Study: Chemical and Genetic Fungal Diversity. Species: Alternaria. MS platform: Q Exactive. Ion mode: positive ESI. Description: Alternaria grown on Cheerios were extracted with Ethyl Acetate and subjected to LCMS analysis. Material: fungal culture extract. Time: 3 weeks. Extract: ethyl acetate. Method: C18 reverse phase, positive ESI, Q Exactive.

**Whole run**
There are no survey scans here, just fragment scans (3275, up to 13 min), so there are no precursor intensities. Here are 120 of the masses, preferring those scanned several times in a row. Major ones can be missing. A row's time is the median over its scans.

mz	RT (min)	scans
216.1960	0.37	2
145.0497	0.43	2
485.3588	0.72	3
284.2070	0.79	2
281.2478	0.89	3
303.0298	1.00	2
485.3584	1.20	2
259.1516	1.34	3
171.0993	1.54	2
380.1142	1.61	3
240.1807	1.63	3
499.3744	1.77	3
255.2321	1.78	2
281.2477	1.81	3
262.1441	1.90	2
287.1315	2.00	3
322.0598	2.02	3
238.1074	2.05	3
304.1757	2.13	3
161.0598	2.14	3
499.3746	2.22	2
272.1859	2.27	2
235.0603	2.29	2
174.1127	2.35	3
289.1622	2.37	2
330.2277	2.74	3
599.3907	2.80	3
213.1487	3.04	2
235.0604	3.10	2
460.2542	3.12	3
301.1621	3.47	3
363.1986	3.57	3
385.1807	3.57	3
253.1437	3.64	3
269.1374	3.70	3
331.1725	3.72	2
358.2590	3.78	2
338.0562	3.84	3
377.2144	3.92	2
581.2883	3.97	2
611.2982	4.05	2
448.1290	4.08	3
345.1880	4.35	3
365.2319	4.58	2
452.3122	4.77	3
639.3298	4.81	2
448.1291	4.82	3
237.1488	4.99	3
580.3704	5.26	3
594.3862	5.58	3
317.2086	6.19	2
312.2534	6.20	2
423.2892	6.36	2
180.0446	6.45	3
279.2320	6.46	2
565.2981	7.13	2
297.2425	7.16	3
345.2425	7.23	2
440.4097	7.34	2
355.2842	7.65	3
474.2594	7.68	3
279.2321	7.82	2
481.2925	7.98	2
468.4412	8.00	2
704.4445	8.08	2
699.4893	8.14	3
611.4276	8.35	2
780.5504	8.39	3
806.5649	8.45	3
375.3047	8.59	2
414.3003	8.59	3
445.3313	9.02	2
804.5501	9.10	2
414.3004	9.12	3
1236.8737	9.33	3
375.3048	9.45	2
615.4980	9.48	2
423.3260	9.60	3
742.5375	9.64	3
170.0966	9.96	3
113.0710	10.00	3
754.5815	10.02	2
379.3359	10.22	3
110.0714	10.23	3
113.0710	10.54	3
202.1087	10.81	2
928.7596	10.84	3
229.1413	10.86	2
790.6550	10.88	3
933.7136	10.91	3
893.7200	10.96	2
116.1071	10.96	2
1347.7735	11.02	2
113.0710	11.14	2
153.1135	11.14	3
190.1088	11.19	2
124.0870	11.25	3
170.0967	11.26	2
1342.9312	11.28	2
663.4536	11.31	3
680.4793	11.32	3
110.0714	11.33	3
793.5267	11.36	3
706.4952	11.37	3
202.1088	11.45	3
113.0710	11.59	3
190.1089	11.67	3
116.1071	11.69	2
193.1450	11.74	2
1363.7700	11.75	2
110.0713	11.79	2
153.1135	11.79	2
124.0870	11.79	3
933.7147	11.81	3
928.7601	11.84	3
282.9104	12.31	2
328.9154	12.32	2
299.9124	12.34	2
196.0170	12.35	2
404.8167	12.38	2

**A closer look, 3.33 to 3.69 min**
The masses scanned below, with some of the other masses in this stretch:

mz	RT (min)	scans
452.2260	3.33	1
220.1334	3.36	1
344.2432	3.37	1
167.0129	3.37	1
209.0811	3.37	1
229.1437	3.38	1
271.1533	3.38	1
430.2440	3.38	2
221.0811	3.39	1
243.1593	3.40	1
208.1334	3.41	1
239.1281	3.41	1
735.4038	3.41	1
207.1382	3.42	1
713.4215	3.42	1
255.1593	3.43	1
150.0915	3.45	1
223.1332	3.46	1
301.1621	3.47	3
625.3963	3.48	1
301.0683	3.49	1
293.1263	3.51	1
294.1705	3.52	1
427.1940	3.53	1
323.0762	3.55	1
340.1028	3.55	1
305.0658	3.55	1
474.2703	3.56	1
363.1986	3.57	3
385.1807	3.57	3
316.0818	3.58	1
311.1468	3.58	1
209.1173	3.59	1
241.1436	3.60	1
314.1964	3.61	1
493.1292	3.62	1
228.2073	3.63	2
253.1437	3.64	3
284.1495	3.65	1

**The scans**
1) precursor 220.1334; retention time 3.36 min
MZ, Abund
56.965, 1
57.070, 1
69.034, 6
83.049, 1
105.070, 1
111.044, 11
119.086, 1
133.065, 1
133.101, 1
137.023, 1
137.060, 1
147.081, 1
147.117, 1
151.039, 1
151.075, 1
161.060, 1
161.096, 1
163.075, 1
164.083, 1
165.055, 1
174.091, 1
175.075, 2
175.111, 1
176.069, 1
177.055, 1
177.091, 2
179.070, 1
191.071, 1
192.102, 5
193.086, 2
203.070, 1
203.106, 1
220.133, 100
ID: C13H18NO2+; most likely C13H17NO2 as [M+H]+. No structure assigned.
Annotated peaks:
  57.070 C4H9+ (C9H9NO2 lost)
  69.034 C4H5O+ (C9H13NO lost)
  83.049 C5H7O+ (C8H11NO lost)
  105.070 C8H9+ (C5H9NO2 lost)
  111.044 C6H7O2+ (C7H11N lost)
  119.086 C9H11+ (C4H7NO2 lost)
  133.065 C9H9O+ (C4H9NO lost)
  133.101 C10H13+ (C3H5NO2 lost)
  137.060 C8H9O2+ (C5H9N lost)
  147.081 C10H11O+ (C3H7NO lost)
  147.117 C11H15+ (C2H3NO2 lost)
  151.075 C9H11O2+ (C4H7N lost)
  161.060 C10H9O2+ (C3H9N lost)
  161.096 C11H13O+ (C2H5NO lost)
  163.075 C10H11O2+ (C3H7N lost)
  174.091 C11H12NO+ (C2H6O lost)
  175.075 C11H11O2+ (C2H7N lost)
  175.111 C12H15O+ (CH3NO lost)
  177.091 C11H13O2+ (C2H5N lost)
  192.102 C11H14NO2+ (C2H4 lost)
  203.106 C13H15O2+ (NH3 lost)
  220.133 C13H18NO2+ (precursor)

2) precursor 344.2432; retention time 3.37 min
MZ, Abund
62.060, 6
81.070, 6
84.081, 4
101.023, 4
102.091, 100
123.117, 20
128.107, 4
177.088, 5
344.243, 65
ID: C18H34NO5+; most likely C18H33NO5 as [M+H]+. No structure assigned. Likely class: Fatty Acyls.
Annotated peaks:
  62.060 C2H8NO+
  81.070 C6H9+
  84.081 C5H10N+
  101.023 C4H5O3+
  102.091 C5H12NO+
  123.117 C9H15+
  128.107 C7H14NO+
  344.243 C18H34NO5+ (precursor)
Chance of each structure for C18H33NO5 [M+H]+:
  7% CCCOC(=O)CCC(=O)OC1CC(C)(C)N(CCO)C(C)(C)C1 (in silico)
  4% CC(C)OC(=O)CCC(=O)OC1CC(C)(C)N(CCO)C(C)(C)C1 (in silico)
  89% not listed

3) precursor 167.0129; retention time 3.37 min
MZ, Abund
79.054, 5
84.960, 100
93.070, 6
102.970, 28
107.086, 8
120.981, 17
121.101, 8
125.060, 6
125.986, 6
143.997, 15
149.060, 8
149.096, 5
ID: Likely inorganic or metal-containing ion.

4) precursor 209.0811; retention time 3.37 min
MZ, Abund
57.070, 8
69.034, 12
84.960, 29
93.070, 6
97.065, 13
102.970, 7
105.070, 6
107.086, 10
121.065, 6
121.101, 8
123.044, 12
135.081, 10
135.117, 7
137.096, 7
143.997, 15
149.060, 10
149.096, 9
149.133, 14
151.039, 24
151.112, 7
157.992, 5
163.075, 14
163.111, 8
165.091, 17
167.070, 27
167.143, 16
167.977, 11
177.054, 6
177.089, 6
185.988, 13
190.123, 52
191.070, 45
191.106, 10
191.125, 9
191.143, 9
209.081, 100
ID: Composition C11H13O4+; not identified further.
Annotated peaks:
  57.070 C4H9+ (C7H4O4 lost)
  69.034 C4H5O+ (C7H8O3 lost)
  93.070 C7H9+ (C4H4O4 lost)
  97.065 C6H9O+ (C5H4O3 lost)
  105.070 C8H9+ (C3H4O4 lost)
  107.086 C8H11+ (C3H2O4 lost)
  121.065 C8H9O+ (C3H4O3 lost)
  121.101 C9H13+ (C2O4 lost)
  123.044 C7H7O2+ (C4H6O2 lost)
  135.081 C9H11O+ (C2H2O3 lost)
  137.096 C9H13O+ (C2O3 lost)
  149.060 C9H9O2+ (C2H4O2 lost)
  151.039 C8H7O3+ (C3H6O lost)
  163.075 C10H11O2+ (CH2O2 lost)
  165.091 C10H13O2+ (CO2 lost)
  167.070 C9H11O3+ (C2H2O lost)
  177.054 C10H9O3+ (CH4O lost)
  191.070 C11H11O3+ (H2O lost)
  209.081 C11H13O4+ (precursor)

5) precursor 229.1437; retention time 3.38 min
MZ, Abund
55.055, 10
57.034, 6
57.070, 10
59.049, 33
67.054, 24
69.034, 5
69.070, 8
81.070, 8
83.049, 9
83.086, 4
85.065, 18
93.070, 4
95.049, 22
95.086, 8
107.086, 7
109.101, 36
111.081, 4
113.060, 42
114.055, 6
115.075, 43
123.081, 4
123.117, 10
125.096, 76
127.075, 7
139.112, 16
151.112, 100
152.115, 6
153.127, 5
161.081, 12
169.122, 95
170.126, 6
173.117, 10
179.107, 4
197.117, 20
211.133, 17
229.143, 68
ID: C12H21O4+; most likely C12H20O4 as [M+H]+. No structure assigned.
Annotated peaks:
  55.055 C4H7+ (C8H14O4 lost)
  57.034 C3H5O+ (C9H16O3 lost)
  57.070 C4H9+ (C8H12O4 lost)
  59.049 C3H7O+ (C9H14O3 lost)
  67.054 C5H7+ (C7H14O4 lost)
  69.034 C4H5O+ (C8H16O3 lost)
  69.070 C5H9+ (C7H12O4 lost)
  81.070 C6H9+ (C6H12O4 lost)
  83.049 C5H7O+ (C7H14O3 lost)
  83.086 C6H11+ (C6H10O4 lost)
  85.065 C5H9O+ (C7H12O3 lost)
  93.070 C7H9+ (C5H12O4 lost)
  95.049 C6H7O+ (C6H14O3 lost)
  95.086 C7H11+ (C5H10O4 lost)
  107.086 C8H11+ (C4H10O4 lost)
  109.101 C8H13+ (C4H8O4 lost)
  111.081 C7H11O+ (C5H10O3 lost)
  113.060 C6H9O2+ (C6H12O2 lost)
  115.075 C6H11O2+ (C6H10O2 lost)
  123.081 C8H11O+ (C4H10O3 lost)
  123.117 C9H15+ (C3H6O4 lost)
  125.096 C8H13O+ (C4H8O3 lost)
  127.075 C7H11O2+ (C5H10O2 lost)
  139.112 C9H15O+ (C3H6O3 lost)
  151.112 C10H15O+ (C2H6O3 lost)
  153.127 C10H17O+ (C2H4O3 lost)
  161.081 C7H13O4+ (C5H8 lost)
  169.122 C10H17O2+ (C2H4O2 lost)
  173.117 C9H17O3+ (C3H4O lost)
  179.107 C11H15O2+
  197.117 C11H17O3+ (CH4O lost)
  211.133 C12H19O3+ (H2O lost)
  229.143 C12H21O4+ (precursor)

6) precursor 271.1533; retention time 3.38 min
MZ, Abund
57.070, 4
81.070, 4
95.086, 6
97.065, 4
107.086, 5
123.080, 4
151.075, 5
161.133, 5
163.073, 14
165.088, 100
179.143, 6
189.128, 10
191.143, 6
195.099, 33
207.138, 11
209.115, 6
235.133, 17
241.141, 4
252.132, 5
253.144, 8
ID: Tentative composition C14H23O5+. This scan alone may not settle the call. Some main peaks are unassigned, so the spectrum may be mixed.

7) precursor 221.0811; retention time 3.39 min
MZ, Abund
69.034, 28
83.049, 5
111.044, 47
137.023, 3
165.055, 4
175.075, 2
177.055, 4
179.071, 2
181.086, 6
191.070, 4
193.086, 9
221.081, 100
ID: Composition C12H13O4+; not identified further.
Annotated peaks:
  69.034 C4H5O+ (C8H8O3 lost)
  83.049 C5H7O+ (C7H6O3 lost)
  111.044 C6H7O2+ (C6H6O2 lost)
  137.023 C7H5O3+ (C5H8O lost)
  165.055 C9H9O3+ (C3H4O lost)
  175.075 C11H11O2+ (CH2O2 lost)
  177.055 C10H9O3+ (C2H4O lost)
  179.071 C10H11O3+ (C2H2O lost)
  191.070 C11H11O3+ (CH2O lost)
  193.086 C11H13O3+ (CO lost)
  221.081 C12H13O4+ (precursor)

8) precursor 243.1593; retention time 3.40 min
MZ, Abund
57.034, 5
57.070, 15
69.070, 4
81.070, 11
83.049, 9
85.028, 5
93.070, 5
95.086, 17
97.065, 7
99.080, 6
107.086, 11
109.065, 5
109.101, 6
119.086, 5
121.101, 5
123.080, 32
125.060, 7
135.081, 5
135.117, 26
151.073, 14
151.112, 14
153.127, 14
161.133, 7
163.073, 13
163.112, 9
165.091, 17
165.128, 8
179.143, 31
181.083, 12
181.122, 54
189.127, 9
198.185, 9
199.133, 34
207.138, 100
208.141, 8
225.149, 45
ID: C13H23O4+; most likely C13H22O4 as [M+H]+. No structure assigned.
Annotated peaks:
  57.034 C3H5O+ (C10H18O3 lost)
  57.070 C4H9+ (C9H14O4 lost)
  69.070 C5H9+ (C8H14O4 lost)
  81.070 C6H9+ (C7H14O4 lost)
  83.049 C5H7O+ (C8H16O3 lost)
  85.028 C4H5O2+ (C9H18O2 lost)
  93.070 C7H9+ (C6H14O4 lost)
  95.086 C7H11+ (C6H12O4 lost)
  97.065 C6H9O+ (C7H14O3 lost)
  99.080 C6H11O+ (C7H12O3 lost)
  107.086 C8H11+ (C5H12O4 lost)
  109.065 C7H9O+ (C6H14O3 lost)
  109.101 C8H13+ (C5H10O4 lost)
  119.086 C9H11+
  121.101 C9H13+ (C4H10O4 lost)
  123.080 C8H11O+ (C5H12O3 lost)
  125.060 C7H9O2+ (C6H14O2 lost)
  135.117 C10H15+ (C3H8O4 lost)
  151.112 C10H15O+ (C3H8O3 lost)
  153.127 C10H17O+ (C3H6O3 lost)
  161.133 C12H17+
  163.112 C11H15O+
  165.091 C10H13O2+
  165.128 C11H17O+ (C2H6O3 lost)
  179.143 C12H19O+ (CH2O2 + H2O lost)
  181.122 C11H17O2+ (C2H6O2 lost)
  189.127 C13H17O+ (3 H2O lost)
  199.133 C11H19O3+ (C2H4O lost)
  207.138 C13H19O2+ (2 H2O lost)
  225.149 C13H21O3+ (H2O lost)

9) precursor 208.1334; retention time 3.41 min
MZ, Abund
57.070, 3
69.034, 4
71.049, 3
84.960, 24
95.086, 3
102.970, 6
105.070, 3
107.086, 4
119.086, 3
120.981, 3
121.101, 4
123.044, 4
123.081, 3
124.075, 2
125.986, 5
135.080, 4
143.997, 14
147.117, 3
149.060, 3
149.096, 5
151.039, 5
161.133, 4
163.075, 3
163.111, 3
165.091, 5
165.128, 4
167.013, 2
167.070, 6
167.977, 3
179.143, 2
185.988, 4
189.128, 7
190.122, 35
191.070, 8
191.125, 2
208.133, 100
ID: Composition C12H18NO2+; not identified further.

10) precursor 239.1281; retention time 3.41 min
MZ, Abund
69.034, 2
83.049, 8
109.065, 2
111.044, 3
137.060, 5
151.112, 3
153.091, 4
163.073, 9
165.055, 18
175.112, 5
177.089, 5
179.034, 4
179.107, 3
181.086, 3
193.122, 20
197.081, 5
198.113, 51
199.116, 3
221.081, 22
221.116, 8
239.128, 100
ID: C13H19O4+; most likely C13H18O4 as [M+H]+. No structure assigned.

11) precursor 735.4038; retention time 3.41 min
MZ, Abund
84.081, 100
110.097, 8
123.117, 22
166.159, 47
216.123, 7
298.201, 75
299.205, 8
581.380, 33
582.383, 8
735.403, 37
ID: Fragments with one fitting formula: 166.159 C11H20N+, 123.117 C9H15+, 110.097 C7H12N+, 84.081 C5H10N+. Often a marker: 84.081 (lysine or pipecolate immonium); isomers are possible.

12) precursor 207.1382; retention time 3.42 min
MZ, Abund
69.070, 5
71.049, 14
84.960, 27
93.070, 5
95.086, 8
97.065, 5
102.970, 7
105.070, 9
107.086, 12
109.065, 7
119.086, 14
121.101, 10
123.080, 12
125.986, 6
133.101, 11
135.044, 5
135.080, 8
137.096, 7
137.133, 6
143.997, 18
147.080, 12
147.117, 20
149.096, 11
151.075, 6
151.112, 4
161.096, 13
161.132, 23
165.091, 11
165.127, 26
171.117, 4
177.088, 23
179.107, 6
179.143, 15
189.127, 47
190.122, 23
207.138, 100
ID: Appears at about the same time as scan 8, and the two masses fit one molecule, C13H22O4, as [M+H]+ there and [M+H-2H2O]+ here. So this ion is probably C13H19O2+.
Annotated peaks:
  69.070 C5H9+ (C8H10O2 lost)
  71.049 C4H7O+ (C9H12O lost)
  93.070 C7H9+ (C6H10O2 lost)
  95.086 C7H11+ (C6H8O2 lost)
  97.065 C6H9O+ (C7H10O lost)
  105.070 C8H9+ (C5H10O2 lost)
  107.086 C8H11+ (C5H8O2 lost)
  109.065 C7H9O+ (C6H10O lost)
  119.086 C9H11+ (C4H8O2 lost)
  121.101 C9H13+ (C4H6O2 lost)
  123.080 C8H11O+ (C5H8O lost)
  133.101 C10H13+ (C3H6O2 lost)
  135.044 C8H7O2+ (C5H12 lost)
  135.080 C9H11O+ (C4H8O lost)
  137.096 C9H13O+ (C4H6O lost)
  137.133 C10H17+ (C3H2O2 lost)
  147.080 C10H11O+ (C3H8O lost)
  147.117 C11H15+ (C2H4O2 lost)
  149.096 C10H13O+ (C3H6O lost)
  151.075 C9H11O2+ (C4H8 lost)
  151.112 C10H15O+ (C3H4O lost)
  161.096 C11H13O+ (C2H6O lost)
  161.132 C12H17+ (CH2O2 lost)
  165.091 C10H13O2+ (C3H6 lost)
  165.127 C11H17O+ (C2H2O lost)
  171.117 C13H15+ (2 H2O lost)
  179.107 C11H15O2+ (C2H4 lost)
  179.143 C12H19O+ (CO lost)
  189.127 C13H17O+ (H2O lost)
  207.138 C13H19O2+ (precursor)

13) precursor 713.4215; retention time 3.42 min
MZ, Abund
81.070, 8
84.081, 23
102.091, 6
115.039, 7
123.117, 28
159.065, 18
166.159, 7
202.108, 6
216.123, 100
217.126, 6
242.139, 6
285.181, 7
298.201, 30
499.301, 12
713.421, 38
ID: Tentative composition C36H61N2O12+.
Annotated peaks:
  81.070 C6H9+
  84.081 C5H10N+
  102.091 C5H12NO+
  115.039 C5H7O3+
  123.117 C9H15+
  159.065 C7H11O4+
  166.159 C11H20N+
  202.108 C9H16NO4+
  216.123 C10H18NO4+
  242.139 C12H20NO4+
  285.181 C14H25N2O4+
  298.201 C16H28NO4+
  499.301 C25H43N2O8+
  713.421 C36H61N2O12+ (precursor)

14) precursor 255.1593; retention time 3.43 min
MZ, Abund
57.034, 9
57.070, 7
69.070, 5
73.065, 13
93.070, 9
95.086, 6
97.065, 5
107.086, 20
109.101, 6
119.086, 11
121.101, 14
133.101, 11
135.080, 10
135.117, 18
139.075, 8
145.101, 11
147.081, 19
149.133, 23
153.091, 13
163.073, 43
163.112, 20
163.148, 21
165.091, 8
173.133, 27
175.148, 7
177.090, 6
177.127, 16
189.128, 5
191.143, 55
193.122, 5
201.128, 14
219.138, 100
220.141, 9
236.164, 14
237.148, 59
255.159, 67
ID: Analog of 5,8-Dihydroxy-3,5,8-trimethyl-4a,5,6,7,7a,8,9,9a-octahydroazuleno[6,5-b]furan-2(4H)-one (CC1=C2CC3C(CCC3(C)O)C(C)(O)CC2OC1=O); mass difference -12.0000, -C. Likely C14H22O4, observed as [M+H]+. Treat the relationship as a lead only.
Annotated peaks:
  69.070 C5H9+ (C9H14O4 lost)
  73.065 C4H9O+ (C10H14O3 lost)
  93.070 C7H9+ (C7H14O4 lost)
  95.086 C7H11+ (C7H12O4 lost)
  97.065 C6H9O+ (C8H14O3 lost)
  107.086 C8H11+ (C6H12O4 lost)
  109.101 C8H13+ (C6H10O4 lost)
  119.086 C9H11+ (C5H12O4 lost)
  121.101 C9H13+ (C5H10O4 lost)
  133.101 C10H13+ (C4H10O4 lost)
  135.080 C9H11O+ (C5H12O3 lost)
  135.117 C10H15+ (C4H8O4 lost)
  139.075 C8H11O2+ (C6H12O2 lost)
  145.101 C11H13+
  149.133 C11H17+ (C3H6O4 lost)
  163.112 C11H15O+ (C3H8O3 lost)
  163.148 C12H19+ (C2H4O4 lost)
  173.133 C13H17+
  175.148 C13H19+ (CH4O4 lost)
  177.127 C12H17O+ (C2H6O3 lost)
  189.128 C13H17O+
  191.143 C13H19O+ (CH2O2 + H2O lost)
  193.122 C12H17O2+ (C2H6O2 lost)
  201.128 C14H17O+ (3 H2O lost)
  219.138 C14H19O2+ (2 H2O lost)
  237.148 C14H21O3+ (H2O lost)
  255.159 C14H23O4+ (precursor)

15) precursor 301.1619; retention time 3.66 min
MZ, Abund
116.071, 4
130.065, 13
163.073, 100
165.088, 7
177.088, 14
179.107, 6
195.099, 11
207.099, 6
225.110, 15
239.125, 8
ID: C11H21N6O4+; most likely C11H20N6O4 as [M+H]+. No structure assigned.
Annotated peaks:
  116.071 C5H10NO2+ (C6H11N5O2 lost)
  163.073 C6H7N6+
  165.088 C6H9N6+ (C5H12O4 lost)
  195.099 C7H11N6O+ (C4H10O3 lost)
  207.099 C8H11N6O+
  225.110 C8H13N6O2+ (C3H8O2 lost)
  239.125 C9H15N6O2+ (C2H6O2 lost)
Chance of each structure:
  18% COCNc1nc(N(CO)COC)nc(N(CO)COC)n1 as [M+H-H2O]+
  7% COCNc1nc(NC(C)=O)nc(N(COC)COC)n1 as [M+H]+
  6% COCN(CO)c1nc(NCO)nc(N(COC)COC)n1 as [M+H-H2O]+
  4% COCNc1nc(N(C)COC)nc(N(C=O)COC)n1 as [M+H]+
  65% not listed

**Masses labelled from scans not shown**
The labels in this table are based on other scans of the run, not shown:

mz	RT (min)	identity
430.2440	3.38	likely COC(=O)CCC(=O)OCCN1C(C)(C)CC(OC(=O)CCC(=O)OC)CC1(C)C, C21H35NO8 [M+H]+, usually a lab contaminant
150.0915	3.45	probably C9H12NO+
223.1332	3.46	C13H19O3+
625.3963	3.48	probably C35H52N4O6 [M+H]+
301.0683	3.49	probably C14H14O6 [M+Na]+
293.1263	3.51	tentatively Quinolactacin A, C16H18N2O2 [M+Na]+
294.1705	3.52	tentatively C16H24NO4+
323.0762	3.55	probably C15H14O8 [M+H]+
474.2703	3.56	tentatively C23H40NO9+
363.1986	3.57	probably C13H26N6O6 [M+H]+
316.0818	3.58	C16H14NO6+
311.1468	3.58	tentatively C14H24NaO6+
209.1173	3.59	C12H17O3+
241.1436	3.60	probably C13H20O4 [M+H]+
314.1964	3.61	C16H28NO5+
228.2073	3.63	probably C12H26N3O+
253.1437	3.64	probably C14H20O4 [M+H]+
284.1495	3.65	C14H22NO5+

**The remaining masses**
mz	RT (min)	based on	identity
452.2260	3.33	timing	probably [M+Na]+ of the molecule that gives 430.2440 (C21H35NO8), usually a lab contaminant
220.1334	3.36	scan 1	probably C13H17NO2 [M+H]+
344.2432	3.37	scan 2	probably C18H33NO5 [M+H]+
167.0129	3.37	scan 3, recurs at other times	probably an inorganic or metal-containing ion (perhaps background, or a peak's tail)
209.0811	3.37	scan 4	C11H13O4+
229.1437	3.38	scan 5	probably C12H20O4 [M+H]+
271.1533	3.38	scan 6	tentatively C14H23O5+ (the spectrum may be mixed)
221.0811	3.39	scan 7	C12H13O4+
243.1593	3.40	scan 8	probably C13H22O4 [M+H]+
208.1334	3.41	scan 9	probably C12H18NO2+
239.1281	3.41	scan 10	probably C13H18O4 [M+H]+
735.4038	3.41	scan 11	unknown
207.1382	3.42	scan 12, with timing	probably [M+H-2H2O]+ of the molecule that gives 243.1593 (C13H22O4)
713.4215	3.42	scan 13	tentatively C36H61N2O12+
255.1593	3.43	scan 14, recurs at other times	probably C14H22O4 [M+H]+ (perhaps background, or a peak's tail)
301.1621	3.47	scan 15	probably C11H20N6O4 [M+H]+
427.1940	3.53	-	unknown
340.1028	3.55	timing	probably [M+NH4]+ of the molecule that gives 323.0762 (C15H14O8)
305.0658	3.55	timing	probably [M+H-H2O]+ of the molecule that gives 323.0762 (C15H14O8)
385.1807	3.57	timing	probably [M+Na]+ of the molecule that gives 363.1986 (C13H26N6O6)
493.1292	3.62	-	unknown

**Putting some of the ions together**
- At 3.38 min, 2 masses probably come from one molecule, likely COC(=O)CCC(=O)OCCN1C(C)(C)CC(OC(=O)CCC(=O)OC)CC1(C)C (C21H35NO8), usually a lab contaminant: 430.2440 [M+H]+ and 452.2260 [M+Na]+.
- At 3.40 min, 2 masses probably come from one molecule, C13H22O4: 243.1593 [M+H]+ and 207.1382 [M+H-2H2O]+.
- At 3.55 min, 3 masses probably come from one molecule, C15H14O8: 323.0762 [M+H]+, 340.1028 [M+NH4]+ and 305.0658 [M+H-H2O]+.
- At 3.57 min, 2 masses probably come from one molecule, C13H26N6O6: 363.1986 [M+H]+ and 385.1807 [M+Na]+.